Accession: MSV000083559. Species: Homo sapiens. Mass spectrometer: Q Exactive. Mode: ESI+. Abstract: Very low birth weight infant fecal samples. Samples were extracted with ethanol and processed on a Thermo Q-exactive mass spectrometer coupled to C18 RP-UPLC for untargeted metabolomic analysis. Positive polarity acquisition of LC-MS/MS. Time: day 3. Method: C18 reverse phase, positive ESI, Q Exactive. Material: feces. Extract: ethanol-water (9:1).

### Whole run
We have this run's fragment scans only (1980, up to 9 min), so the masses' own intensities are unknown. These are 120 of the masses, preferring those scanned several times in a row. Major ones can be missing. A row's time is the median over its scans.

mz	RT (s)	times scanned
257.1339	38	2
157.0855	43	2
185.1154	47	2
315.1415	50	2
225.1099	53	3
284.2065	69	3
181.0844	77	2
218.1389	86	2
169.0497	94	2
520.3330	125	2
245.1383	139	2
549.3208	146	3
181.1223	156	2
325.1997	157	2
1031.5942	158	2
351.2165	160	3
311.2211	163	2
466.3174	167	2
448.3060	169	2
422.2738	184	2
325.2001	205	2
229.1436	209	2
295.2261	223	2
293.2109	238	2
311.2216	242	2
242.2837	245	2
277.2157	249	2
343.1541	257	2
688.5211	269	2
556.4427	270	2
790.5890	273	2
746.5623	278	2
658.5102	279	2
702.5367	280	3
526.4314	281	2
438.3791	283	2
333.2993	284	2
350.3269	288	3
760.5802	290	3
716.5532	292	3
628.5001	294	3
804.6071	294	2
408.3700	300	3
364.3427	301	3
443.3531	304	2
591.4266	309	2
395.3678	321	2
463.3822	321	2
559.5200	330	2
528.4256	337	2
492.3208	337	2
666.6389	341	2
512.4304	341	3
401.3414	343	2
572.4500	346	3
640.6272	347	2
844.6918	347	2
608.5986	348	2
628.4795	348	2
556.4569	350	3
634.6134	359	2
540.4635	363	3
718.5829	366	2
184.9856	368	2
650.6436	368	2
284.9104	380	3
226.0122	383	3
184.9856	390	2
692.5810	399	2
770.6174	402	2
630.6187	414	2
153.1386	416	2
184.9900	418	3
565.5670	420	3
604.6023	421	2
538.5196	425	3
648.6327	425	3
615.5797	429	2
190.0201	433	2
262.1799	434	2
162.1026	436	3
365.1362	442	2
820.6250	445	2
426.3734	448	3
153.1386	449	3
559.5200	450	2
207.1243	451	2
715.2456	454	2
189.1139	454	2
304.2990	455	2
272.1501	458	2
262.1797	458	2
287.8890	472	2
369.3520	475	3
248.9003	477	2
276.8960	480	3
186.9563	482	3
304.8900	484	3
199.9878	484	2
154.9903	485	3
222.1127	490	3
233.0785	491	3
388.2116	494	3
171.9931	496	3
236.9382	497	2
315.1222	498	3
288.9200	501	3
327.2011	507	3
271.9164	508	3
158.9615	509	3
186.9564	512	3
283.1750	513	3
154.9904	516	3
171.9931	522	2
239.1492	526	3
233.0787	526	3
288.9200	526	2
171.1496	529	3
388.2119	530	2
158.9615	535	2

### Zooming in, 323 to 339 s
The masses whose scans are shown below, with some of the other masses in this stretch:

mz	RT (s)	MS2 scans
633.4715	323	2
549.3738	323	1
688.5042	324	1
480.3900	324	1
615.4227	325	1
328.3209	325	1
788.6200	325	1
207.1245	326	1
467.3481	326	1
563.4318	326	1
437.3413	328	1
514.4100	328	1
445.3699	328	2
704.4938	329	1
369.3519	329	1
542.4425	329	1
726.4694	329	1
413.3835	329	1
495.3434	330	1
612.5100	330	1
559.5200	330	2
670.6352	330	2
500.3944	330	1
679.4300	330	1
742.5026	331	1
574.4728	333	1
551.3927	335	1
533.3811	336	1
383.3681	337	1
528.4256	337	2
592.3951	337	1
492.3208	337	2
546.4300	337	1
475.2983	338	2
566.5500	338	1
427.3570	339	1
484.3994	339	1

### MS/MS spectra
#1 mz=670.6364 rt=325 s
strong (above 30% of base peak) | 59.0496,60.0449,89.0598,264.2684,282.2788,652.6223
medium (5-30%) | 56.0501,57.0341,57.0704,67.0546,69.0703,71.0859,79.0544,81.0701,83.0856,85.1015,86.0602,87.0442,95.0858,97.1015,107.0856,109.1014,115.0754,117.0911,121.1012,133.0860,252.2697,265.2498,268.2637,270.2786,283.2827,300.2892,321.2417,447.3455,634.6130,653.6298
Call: Likely formula C41H83NO5 ([M+H]+, ion C41H84NO5+). Class: Sphingolipids.
Peak formulas, by exact mass:
  56.0501 C3H6N+
  57.0341 C3H5O+
  57.0704 C4H9+
  59.0496 C3H7O+
  60.0449 C2H6NO+
  67.0546 C5H7+
  69.0703 C5H9+
  71.0859 C5H11+
  79.0544 C6H7+
  81.0701 C6H9+
  83.0856 C6H11+
  85.1015 C6H13+
  86.0602 C4H8NO+
  87.0442 C4H7O2+
  95.0858 C7H11+
  97.1015 C7H13+
  107.0856 C8H11+
  109.1014 C8H13+
  115.0754 C6H11O2+
  117.0911 C6H13O2+
  121.1012 C9H13+
  252.2697 C17H34N+
  264.2684 C18H34N+
  268.2637 C17H34NO+
  270.2786 C17H36NO+
  282.2788 C18H36NO+
  300.2892 C18H38NO2+
  321.2417 C20H33O3+
  634.6130 C41H80NO3+ loss of 2 H2O
  652.6223 C41H82NO4+ loss of H2O

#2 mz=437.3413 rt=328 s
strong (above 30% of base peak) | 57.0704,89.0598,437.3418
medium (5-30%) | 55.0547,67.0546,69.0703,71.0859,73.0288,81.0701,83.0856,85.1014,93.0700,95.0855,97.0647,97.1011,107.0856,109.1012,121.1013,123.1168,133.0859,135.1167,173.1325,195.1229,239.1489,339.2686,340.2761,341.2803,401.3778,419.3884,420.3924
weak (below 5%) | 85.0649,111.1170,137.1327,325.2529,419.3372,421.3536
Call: Ion formula probably C30H45O2+. This ion alone may not settle the call.
Peak formulas, by exact mass:
  55.0547 C4H7+
  57.0704 C4H9+
  67.0546 C5H7+
  69.0703 C5H9+
  71.0859 C5H11+
  73.0288 C3H5O2+
  81.0701 C6H9+
  83.0856 C6H11+
  85.0649 C5H9O+
  85.1014 C6H13+
  93.0700 C7H9+
  95.0855 C7H11+
  97.0647 C6H9O+
  97.1011 C7H13+
  107.0856 C8H11+
  109.1012 C8H13+
  111.1170 C8H15+
  121.1013 C9H13+
  123.1168 C9H15+
  135.1167 C10H15+
  137.1327 C10H17+
  173.1325 C13H17+
  325.2529 C23H33O+ loss of C7H12O
  339.2686 C24H35O+ loss of C6H10O
  340.2761 C24H36O+•
  437.3418 C30H45O2+ precursor

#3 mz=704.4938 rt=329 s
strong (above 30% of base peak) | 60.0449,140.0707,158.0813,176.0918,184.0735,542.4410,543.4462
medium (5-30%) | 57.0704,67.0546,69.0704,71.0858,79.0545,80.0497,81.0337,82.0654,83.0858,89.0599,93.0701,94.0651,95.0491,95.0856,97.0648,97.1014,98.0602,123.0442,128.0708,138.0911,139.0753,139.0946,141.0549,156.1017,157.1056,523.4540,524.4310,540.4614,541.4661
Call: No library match. Candidate ion formulas, none certain: C37H70NO11+, score 0.22. Losses from the precursor: C6H10O5 to 542.4410, C6H12O6 to 524.4310. Small ions: 97.1014 C7H13+, 95.0856 C7H11+, 94.0651 C6H8N+, 93.0701 C7H9+, 89.0599 C4H9O2+, 83.0858 C6H11+, 82.0654 C5H8N+, 80.0497 C5H6N+, 79.0545 C6H7+, 71.0858 C5H11+, 69.0704 C5H9+, 67.0546 C5H7+, 60.0449 C2H6NO+, 57.0704 C4H9+.

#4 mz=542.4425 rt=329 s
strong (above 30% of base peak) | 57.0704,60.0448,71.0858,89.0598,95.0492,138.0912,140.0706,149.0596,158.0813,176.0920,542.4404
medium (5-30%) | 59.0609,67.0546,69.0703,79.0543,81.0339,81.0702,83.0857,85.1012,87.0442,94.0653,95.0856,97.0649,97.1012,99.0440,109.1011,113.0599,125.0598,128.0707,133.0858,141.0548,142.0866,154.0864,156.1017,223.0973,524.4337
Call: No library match. No formula scored well. Losses from the precursor: H2O to 524.4337. Small ions: 109.1011 C8H13+, 97.1012 C7H13+, 95.0856 C7H11+, 94.0653 C6H8N+, 89.0598 C4H9O2+, 87.0442 C4H7O2+, 85.1012 C6H13+, 83.0857 C6H11+, 81.0702 C6H9+, 79.0543 C6H7+, 71.0858 C5H11+, 69.0703 C5H9+, 67.0546 C5H7+, 60.0448 C2H6NO+, 59.0609 C2H7N2+, 57.0704 C4H9+. Often a marker: 89.0598 (polyethylene glycol unit); isomers are possible.

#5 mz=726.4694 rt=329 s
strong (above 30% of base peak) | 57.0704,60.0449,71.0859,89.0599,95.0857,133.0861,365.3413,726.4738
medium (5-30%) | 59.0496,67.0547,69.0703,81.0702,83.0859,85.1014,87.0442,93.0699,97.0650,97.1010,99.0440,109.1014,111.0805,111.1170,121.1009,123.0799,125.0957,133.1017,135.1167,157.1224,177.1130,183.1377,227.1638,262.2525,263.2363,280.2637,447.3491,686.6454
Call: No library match. Candidate ion formulas, none certain: C39H69NO9P+, score 0.23. Small ions: 135.1167 C10H15+, 133.1017 C10H13+, 121.1009 C9H13+, 111.1170 C8H15+, 109.1014 C8H13+, 97.1010 C7H13+, 95.0857 C7H11+, 93.0699 C7H9+, 89.0599 C4H9O2+, 87.0442 C4H7O2+, 85.1014 C6H13+, 83.0859 C6H11+, 81.0702 C6H9+, 71.0859 C5H11+, 69.0703 C5H9+, 67.0547 C5H7+, 60.0449 C2H6NO+, 59.0496 C3H7O+, 57.0704 C4H9+. Often a marker: 89.0599 (polyethylene glycol unit); isomers are possible.

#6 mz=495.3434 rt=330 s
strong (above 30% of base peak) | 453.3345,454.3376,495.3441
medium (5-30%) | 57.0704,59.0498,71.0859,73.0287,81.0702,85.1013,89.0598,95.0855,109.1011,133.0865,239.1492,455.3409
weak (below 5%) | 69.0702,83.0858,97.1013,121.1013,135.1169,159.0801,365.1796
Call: Likely formula C30H48O4 ([M+Na]+, ion C30H48NaO4+).
Peak formulas, by exact mass:
  57.0704 C4H9+
  59.0498 C3H7O+
  69.0702 C5H9+
  71.0859 C5H11+
  73.0287 C3H5O2+
  81.0702 C6H9+
  83.0858 C6H11+
  85.1013 C6H13+
  95.0855 C7H11+
  97.1013 C7H13+
  109.1011 C8H13+
  121.1013 C9H13+
  135.1169 C10H15+
  159.0801 C11H11O+
  453.3345 C28H46NaO3+ loss of C2H2O
  495.3441 C30H48NaO4+ precursor
Candidates for C30H48O4 [M+Na]+, with the chance of each:
  CC(=O)Oc1cccc(CC=C(C)CCCC(C)CCCC(C)CCCC(C)C)c1OC(C)=O 8%
  CC(=O)Oc1ccc(CC=C(C)CCCC(C)CCCC(C)CCCC(C)C)cc1OC(C)=O 6%
  CC(=O)Oc1ccc(OC(C)=O)c(CC=C(C)CCCC(C)CCCC(C)CCCC(C)C)c1 5%
  not listed 81%

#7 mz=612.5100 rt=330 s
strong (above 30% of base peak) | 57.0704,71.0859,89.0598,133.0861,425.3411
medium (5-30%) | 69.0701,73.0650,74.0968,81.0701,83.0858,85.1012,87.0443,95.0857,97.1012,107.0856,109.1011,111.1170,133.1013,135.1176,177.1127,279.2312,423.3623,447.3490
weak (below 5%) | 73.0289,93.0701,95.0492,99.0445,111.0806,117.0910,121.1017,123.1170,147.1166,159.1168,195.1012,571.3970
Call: Likely formula C32H66O9 ([M+NH4]+, ion C32H70NO9+).
Peak formulas, by exact mass:
  57.0704 C4H9+
  69.0701 C5H9+
  71.0859 C5H11+
  73.0289 C3H5O2+
  73.0650 C4H9O+
  81.0701 C6H9+
  83.0858 C6H11+
  85.1012 C6H13+
  87.0443 C4H7O2+
  93.0701 C7H9+
  95.0492 C6H7O+
  95.0857 C7H11+
  97.1012 C7H13+
  99.0445 C5H7O2+
  107.0856 C8H11+
  109.1011 C8H13+
  111.0806 C7H11O+
  111.1170 C8H15+
  117.0910 C6H13O2+
  121.1017 C9H13+
  123.1170 C9H15+
  133.1013 C10H13+
  135.1176 C10H15+
  147.1166 C11H15+
  159.1168 C12H15+
  195.1012 C11H15O3+
  279.2312 C18H31O2+
Candidates for C32H66O9 [M+NH4]+, with the chance of each:
  CCCCCCCCCCCCCCCCOCCOCCOCCOCCOCCOCCOCCOCCO 47%
  not listed 53%

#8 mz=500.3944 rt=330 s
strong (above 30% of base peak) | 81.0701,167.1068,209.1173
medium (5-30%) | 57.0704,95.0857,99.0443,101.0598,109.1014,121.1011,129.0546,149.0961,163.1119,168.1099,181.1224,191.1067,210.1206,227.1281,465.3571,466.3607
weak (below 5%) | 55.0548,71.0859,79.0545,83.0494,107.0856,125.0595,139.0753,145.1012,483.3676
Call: Likely formula C28H50O6 ([M+NH4]+, ion C28H54NO6+). This scan alone may not settle the call.
Peak formulas, by exact mass:
  55.0548 C4H7+
  57.0704 C4H9+
  71.0859 C5H11+
  79.0545 C6H7+
  81.0701 C6H9+
  83.0494 C5H7O+
  95.0857 C7H11+
  99.0443 C5H7O2+
  101.0598 C5H9O2+
  107.0856 C8H11+
  109.1014 C8H13+
  121.1011 C9H13+
  125.0595 C7H9O2+
  129.0546 C6H9O3+
  139.0753 C8H11O2+
  145.1012 C11H13+
  149.0961 C10H13O+
  163.1119 C11H15O+
  167.1068 C10H15O2+
  181.1224 C11H17O2+
  191.1067 C12H15O2+
  209.1173 C12H17O3+
  227.1281 C12H19O4+
  465.3571 C28H49O5+ loss of H2O + NH3
  483.3676 C28H51O6+ loss of NH3

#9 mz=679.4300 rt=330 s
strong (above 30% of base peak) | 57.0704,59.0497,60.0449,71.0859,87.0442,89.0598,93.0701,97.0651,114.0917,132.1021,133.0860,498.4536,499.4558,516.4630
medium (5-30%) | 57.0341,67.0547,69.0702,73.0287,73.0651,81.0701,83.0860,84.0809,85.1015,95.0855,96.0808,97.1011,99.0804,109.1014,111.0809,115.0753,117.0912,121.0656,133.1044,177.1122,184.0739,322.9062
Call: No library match. No formula scored well. Small ions: 121.0656 C8H9O+, 109.1014 C8H13+, 97.1011 C7H13+, 96.0808 C6H10N+, 95.0855 C7H11+, 93.0701 C7H9+, 89.0598 C4H9O2+, 87.0442 C4H7O2+, 85.1015 C6H13+, 84.0809 C5H10N+, 83.0860 C6H11+, 81.0701 C6H9+, 73.0287 C3H5O2+, 71.0859 C5H11+, 69.0702 C5H9+, 67.0547 C5H7+, 60.0449 C2H6NO+, 59.0497 C3H7O+, 57.0704 C4H9+, 57.0341 C3H5O+. Often a marker: 89.0598 (polyethylene glycol unit); isomers are possible.

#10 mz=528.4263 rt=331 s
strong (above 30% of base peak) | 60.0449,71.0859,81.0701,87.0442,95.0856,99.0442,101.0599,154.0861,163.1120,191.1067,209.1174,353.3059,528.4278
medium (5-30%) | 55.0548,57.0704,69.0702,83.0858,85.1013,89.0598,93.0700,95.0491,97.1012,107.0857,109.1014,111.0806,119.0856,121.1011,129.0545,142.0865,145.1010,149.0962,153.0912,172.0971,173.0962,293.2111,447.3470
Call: Ion formula probably C30H58NO6+.
Peak formulas, by exact mass:
  55.0548 C4H7+
  57.0704 C4H9+
  69.0702 C5H9+
  71.0859 C5H11+
  81.0701 C6H9+
  83.0858 C6H11+
  85.1013 C6H13+
  87.0442 C4H7O2+
  93.0700 C7H9+
  95.0491 C6H7O+
  95.0856 C7H11+
  97.1012 C7H13+
  99.0442 C5H7O2+
  101.0599 C5H9O2+
  107.0857 C8H11+
  109.1014 C8H13+
  111.0806 C7H11O+
  119.0856 C9H11+
  121.1011 C9H13+
  129.0545 C6H9O3+
  145.1010 C11H13+
  149.0962 C10H13O+
  153.0912 C9H13O2+
  154.0861 C8H12NO2+
  163.1120 C11H15O+
  172.0971 C8H14NO3+
  173.0962 C12H13O+
  191.1067 C12H15O2+
  209.1174 C12H17O3+
  353.3059 C22H41O3+ loss of C8H17NO3
  447.3470 C28H47O4+
  528.4278 C30H58NO6+ precursor

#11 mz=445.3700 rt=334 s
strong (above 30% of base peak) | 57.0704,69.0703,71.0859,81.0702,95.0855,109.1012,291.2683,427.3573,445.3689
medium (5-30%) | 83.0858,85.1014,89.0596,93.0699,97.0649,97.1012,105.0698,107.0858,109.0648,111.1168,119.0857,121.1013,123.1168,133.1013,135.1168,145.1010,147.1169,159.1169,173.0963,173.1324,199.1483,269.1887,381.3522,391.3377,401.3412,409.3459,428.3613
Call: The ion is C29H49O3+. Class: Steroids and steroid derivatives.
Peak formulas, by exact mass:
  57.0704 C4H9+
  69.0703 C5H9+
  71.0859 C5H11+
  81.0702 C6H9+
  83.0858 C6H11+
  85.1014 C6H13+
  93.0699 C7H9+
  95.0855 C7H11+
  97.0649 C6H9O+
  97.1012 C7H13+
  105.0698 C8H9+
  107.0858 C8H11+
  109.0648 C7H9O+
  109.1012 C8H13+
  111.1168 C8H15+
  119.0857 C9H11+
  121.1013 C9H13+
  123.1168 C9H15+
  133.1013 C10H13+
  135.1168 C10H15+
  145.1010 C11H13+
  147.1169 C11H15+
  159.1169 C12H15+
  173.0963 C12H13O+
  173.1324 C13H17+
  199.1483 C15H19+
  291.2683 C20H35O+ loss of C9H14O2
  381.3522 C28H45+ loss of CH2O2 + H2O
  391.3377 C29H43+ loss of 3 H2O
  401.3412 C27H45O2+ loss of C2H4O
  409.3459 C29H45O+ loss of 2 H2O
  427.3573 C29H47O2+ loss of H2O
  445.3689 C29H49O3+ precursor

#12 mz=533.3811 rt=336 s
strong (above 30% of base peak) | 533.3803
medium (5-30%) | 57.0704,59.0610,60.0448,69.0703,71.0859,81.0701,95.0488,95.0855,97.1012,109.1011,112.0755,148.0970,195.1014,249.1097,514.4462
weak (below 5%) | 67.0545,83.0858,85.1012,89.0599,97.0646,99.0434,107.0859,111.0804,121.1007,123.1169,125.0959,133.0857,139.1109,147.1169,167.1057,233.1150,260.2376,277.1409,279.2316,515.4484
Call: Likely formula C30H54O6 ([M+Na]+, ion C30H54NaO6+). This scan alone may not settle the call.
Peak formulas, by exact mass:
  57.0704 C4H9+
  67.0545 C5H7+
  69.0703 C5H9+
  71.0859 C5H11+
  81.0701 C6H9+
  83.0858 C6H11+
  85.1012 C6H13+
  95.0488 C6H7O+
  95.0855 C7H11+
  97.0646 C6H9O+
  97.1012 C7H13+
  99.0434 C5H7O2+
  107.0859 C8H11+
  109.1011 C8H13+
  111.0804 C7H11O+
  121.1007 C9H13+
  123.1169 C9H15+
  125.0959 C8H13O+
  139.1109 C9H15O+
  147.1169 C11H15+
  167.1057 C10H15O2+
  195.1014 C11H15O3+
  233.1150 C12H18NaO3+
  249.1097 C12H18NaO4+
  277.1409 C14H22NaO4+
  533.3803 C30H54NaO6+ precursor

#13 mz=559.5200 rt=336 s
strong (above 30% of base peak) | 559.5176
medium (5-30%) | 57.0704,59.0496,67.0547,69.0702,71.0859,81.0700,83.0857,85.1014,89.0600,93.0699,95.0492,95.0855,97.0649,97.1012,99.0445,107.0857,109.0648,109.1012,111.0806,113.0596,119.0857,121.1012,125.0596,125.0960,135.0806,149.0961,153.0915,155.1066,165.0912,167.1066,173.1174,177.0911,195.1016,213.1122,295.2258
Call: Ion formula probably C34H68N2NaO2+. This ion alone may not settle the call.
Peak formulas, by exact mass:
  57.0704 C4H9+
  59.0496 C3H7O+
  67.0547 C5H7+
  69.0702 C5H9+
  71.0859 C5H11+
  81.0700 C6H9+
  83.0857 C6H11+
  85.1014 C6H13+
  93.0699 C7H9+
  95.0492 C6H7O+
  95.0855 C7H11+
  97.0649 C6H9O+
  97.1012 C7H13+
  99.0445 C5H7O2+
  107.0857 C8H11+
  109.0648 C7H9O+
  109.1012 C8H13+
  111.0806 C7H11O+
  113.0596 C6H9O2+
  119.0857 C9H11+
  121.1012 C9H13+
  125.0596 C7H9O2+
  125.0960 C8H13O+
  135.0806 C9H11O+
  149.0961 C10H13O+
  153.0915 C9H13O2+
  155.1066 C9H15O2+
  165.0912 C10H13O2+
  167.1066 C10H15O2+
  559.5176 C34H68N2NaO2+ precursor

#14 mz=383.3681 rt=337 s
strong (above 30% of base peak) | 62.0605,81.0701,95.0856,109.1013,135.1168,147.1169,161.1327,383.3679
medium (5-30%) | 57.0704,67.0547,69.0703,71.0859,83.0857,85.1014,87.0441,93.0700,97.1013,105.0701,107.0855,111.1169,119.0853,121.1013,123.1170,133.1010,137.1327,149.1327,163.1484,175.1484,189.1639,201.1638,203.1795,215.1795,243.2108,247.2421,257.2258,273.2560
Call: The ion is C28H47+. Class: Steroids and steroid derivatives.
Peak formulas, by exact mass:
  57.0704 C4H9+
  67.0547 C5H7+
  69.0703 C5H9+
  71.0859 C5H11+
  81.0701 C6H9+
  83.0857 C6H11+
  85.1014 C6H13+
  93.0700 C7H9+
  95.0856 C7H11+
  97.1013 C7H13+
  105.0701 C8H9+
  107.0855 C8H11+
  109.1013 C8H13+
  111.1169 C8H15+
  119.0853 C9H11+
  121.1013 C9H13+
  123.1170 C9H15+
  133.1010 C10H13+
  135.1168 C10H15+
  137.1327 C10H17+
  147.1169 C11H15+
  149.1327 C11H17+
  161.1327 C12H17+
  163.1484 C12H19+
  175.1484 C13H19+
  189.1639 C14H21+ loss of C14H26
  201.1638 C15H21+ loss of C13H26
  203.1795 C15H23+ loss of C13H24
  215.1795 C16H23+ loss of C12H24
  243.2108 C18H27+ loss of C10H20
  247.2421 C18H31+ loss of C10H16
  257.2258 C19H29+ loss of C9H18
  273.2560 C20H33+ loss of C8H14
  383.3679 C28H47+ precursor
Candidates, with the chance of each:
  Campesterol, CC(C)C(C)CCC(C)C1CCC2C3CC=C4CC(O)CCC4(C)C3CCC12C as [M+H-H2O]+ 26%
  6alpha-hydroxycampestanol, CC(C)C(C)CCC(C)C1CCC2C3CC(O)C4CC(O)CCC4(C)C3CCC12C as [M+H-2H2O]+ 4%
  not listed 70%

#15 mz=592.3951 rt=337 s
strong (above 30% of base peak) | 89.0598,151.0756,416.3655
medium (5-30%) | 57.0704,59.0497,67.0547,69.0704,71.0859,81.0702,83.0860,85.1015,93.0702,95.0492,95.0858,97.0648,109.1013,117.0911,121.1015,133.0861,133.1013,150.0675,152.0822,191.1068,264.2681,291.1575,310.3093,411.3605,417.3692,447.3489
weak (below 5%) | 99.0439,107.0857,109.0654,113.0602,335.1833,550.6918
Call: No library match. Candidate ion formulas, none certain: C32H54N3O7+, score 0.11. Losses from the precursor: C6H8O6 to 416.3655. Small ions: 133.1013 C10H13+, 121.1015 C9H13+, 109.1013 C8H13+, 95.0858 C7H11+, 93.0702 C7H9+, 89.0598 C4H9O2+, 85.1015 C6H13+, 83.0860 C6H11+, 81.0702 C6H9+, 71.0859 C5H11+, 69.0704 C5H9+, 67.0547 C5H7+, 59.0497 C3H7O+, 57.0704 C4H9+. Often a marker: 89.0598 (polyethylene glycol unit); isomers are possible.

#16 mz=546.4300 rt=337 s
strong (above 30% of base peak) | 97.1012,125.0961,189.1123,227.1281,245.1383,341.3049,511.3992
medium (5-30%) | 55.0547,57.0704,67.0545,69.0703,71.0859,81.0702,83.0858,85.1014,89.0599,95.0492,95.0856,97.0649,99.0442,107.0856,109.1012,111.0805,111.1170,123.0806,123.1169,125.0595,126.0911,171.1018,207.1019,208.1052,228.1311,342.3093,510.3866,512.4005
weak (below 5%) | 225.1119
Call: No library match. No formula scored well. Small ions: 123.1169 C9H15+, 111.1170 C8H15+, 109.1012 C8H13+, 107.0856 C8H11+, 97.1012 C7H13+, 95.0856 C7H11+, 89.0599 C4H9O2+, 85.1014 C6H13+, 83.0858 C6H11+, 81.0702 C6H9+, 71.0859 C5H11+, 69.0703 C5H9+, 67.0545 C5H7+, 57.0704 C4H9+, 55.0547 C4H7+.

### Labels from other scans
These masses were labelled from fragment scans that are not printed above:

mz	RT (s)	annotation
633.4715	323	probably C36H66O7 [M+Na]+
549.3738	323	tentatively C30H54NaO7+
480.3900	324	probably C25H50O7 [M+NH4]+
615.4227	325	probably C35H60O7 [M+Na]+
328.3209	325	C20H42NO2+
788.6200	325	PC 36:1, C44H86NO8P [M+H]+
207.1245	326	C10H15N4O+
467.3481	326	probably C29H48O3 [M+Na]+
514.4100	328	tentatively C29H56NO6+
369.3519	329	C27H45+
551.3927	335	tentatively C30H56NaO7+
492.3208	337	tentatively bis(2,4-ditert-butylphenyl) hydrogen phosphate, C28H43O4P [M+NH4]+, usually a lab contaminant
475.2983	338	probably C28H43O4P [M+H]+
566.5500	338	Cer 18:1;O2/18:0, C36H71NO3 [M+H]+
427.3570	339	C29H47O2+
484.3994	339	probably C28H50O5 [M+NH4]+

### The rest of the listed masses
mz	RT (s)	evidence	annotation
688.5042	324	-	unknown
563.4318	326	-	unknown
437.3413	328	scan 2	tentatively C30H45O2+
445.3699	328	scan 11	C29H49O3+
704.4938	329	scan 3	unknown
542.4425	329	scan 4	unknown
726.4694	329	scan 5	unknown
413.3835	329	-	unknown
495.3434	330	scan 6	probably C30H48O4 [M+Na]+
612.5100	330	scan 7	probably C32H66O9 [M+NH4]+
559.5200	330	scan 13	tentatively C34H68N2NaO2+
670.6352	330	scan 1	probably C41H83NO5 [M+H]+
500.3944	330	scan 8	probably C28H50O6 [M+NH4]+
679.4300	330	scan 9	unknown
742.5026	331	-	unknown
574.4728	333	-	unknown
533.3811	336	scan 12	probably C30H54O6 [M+Na]+
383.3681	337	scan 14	C28H47+
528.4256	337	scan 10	tentatively C30H58NO6+
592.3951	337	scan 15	unknown
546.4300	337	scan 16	unknown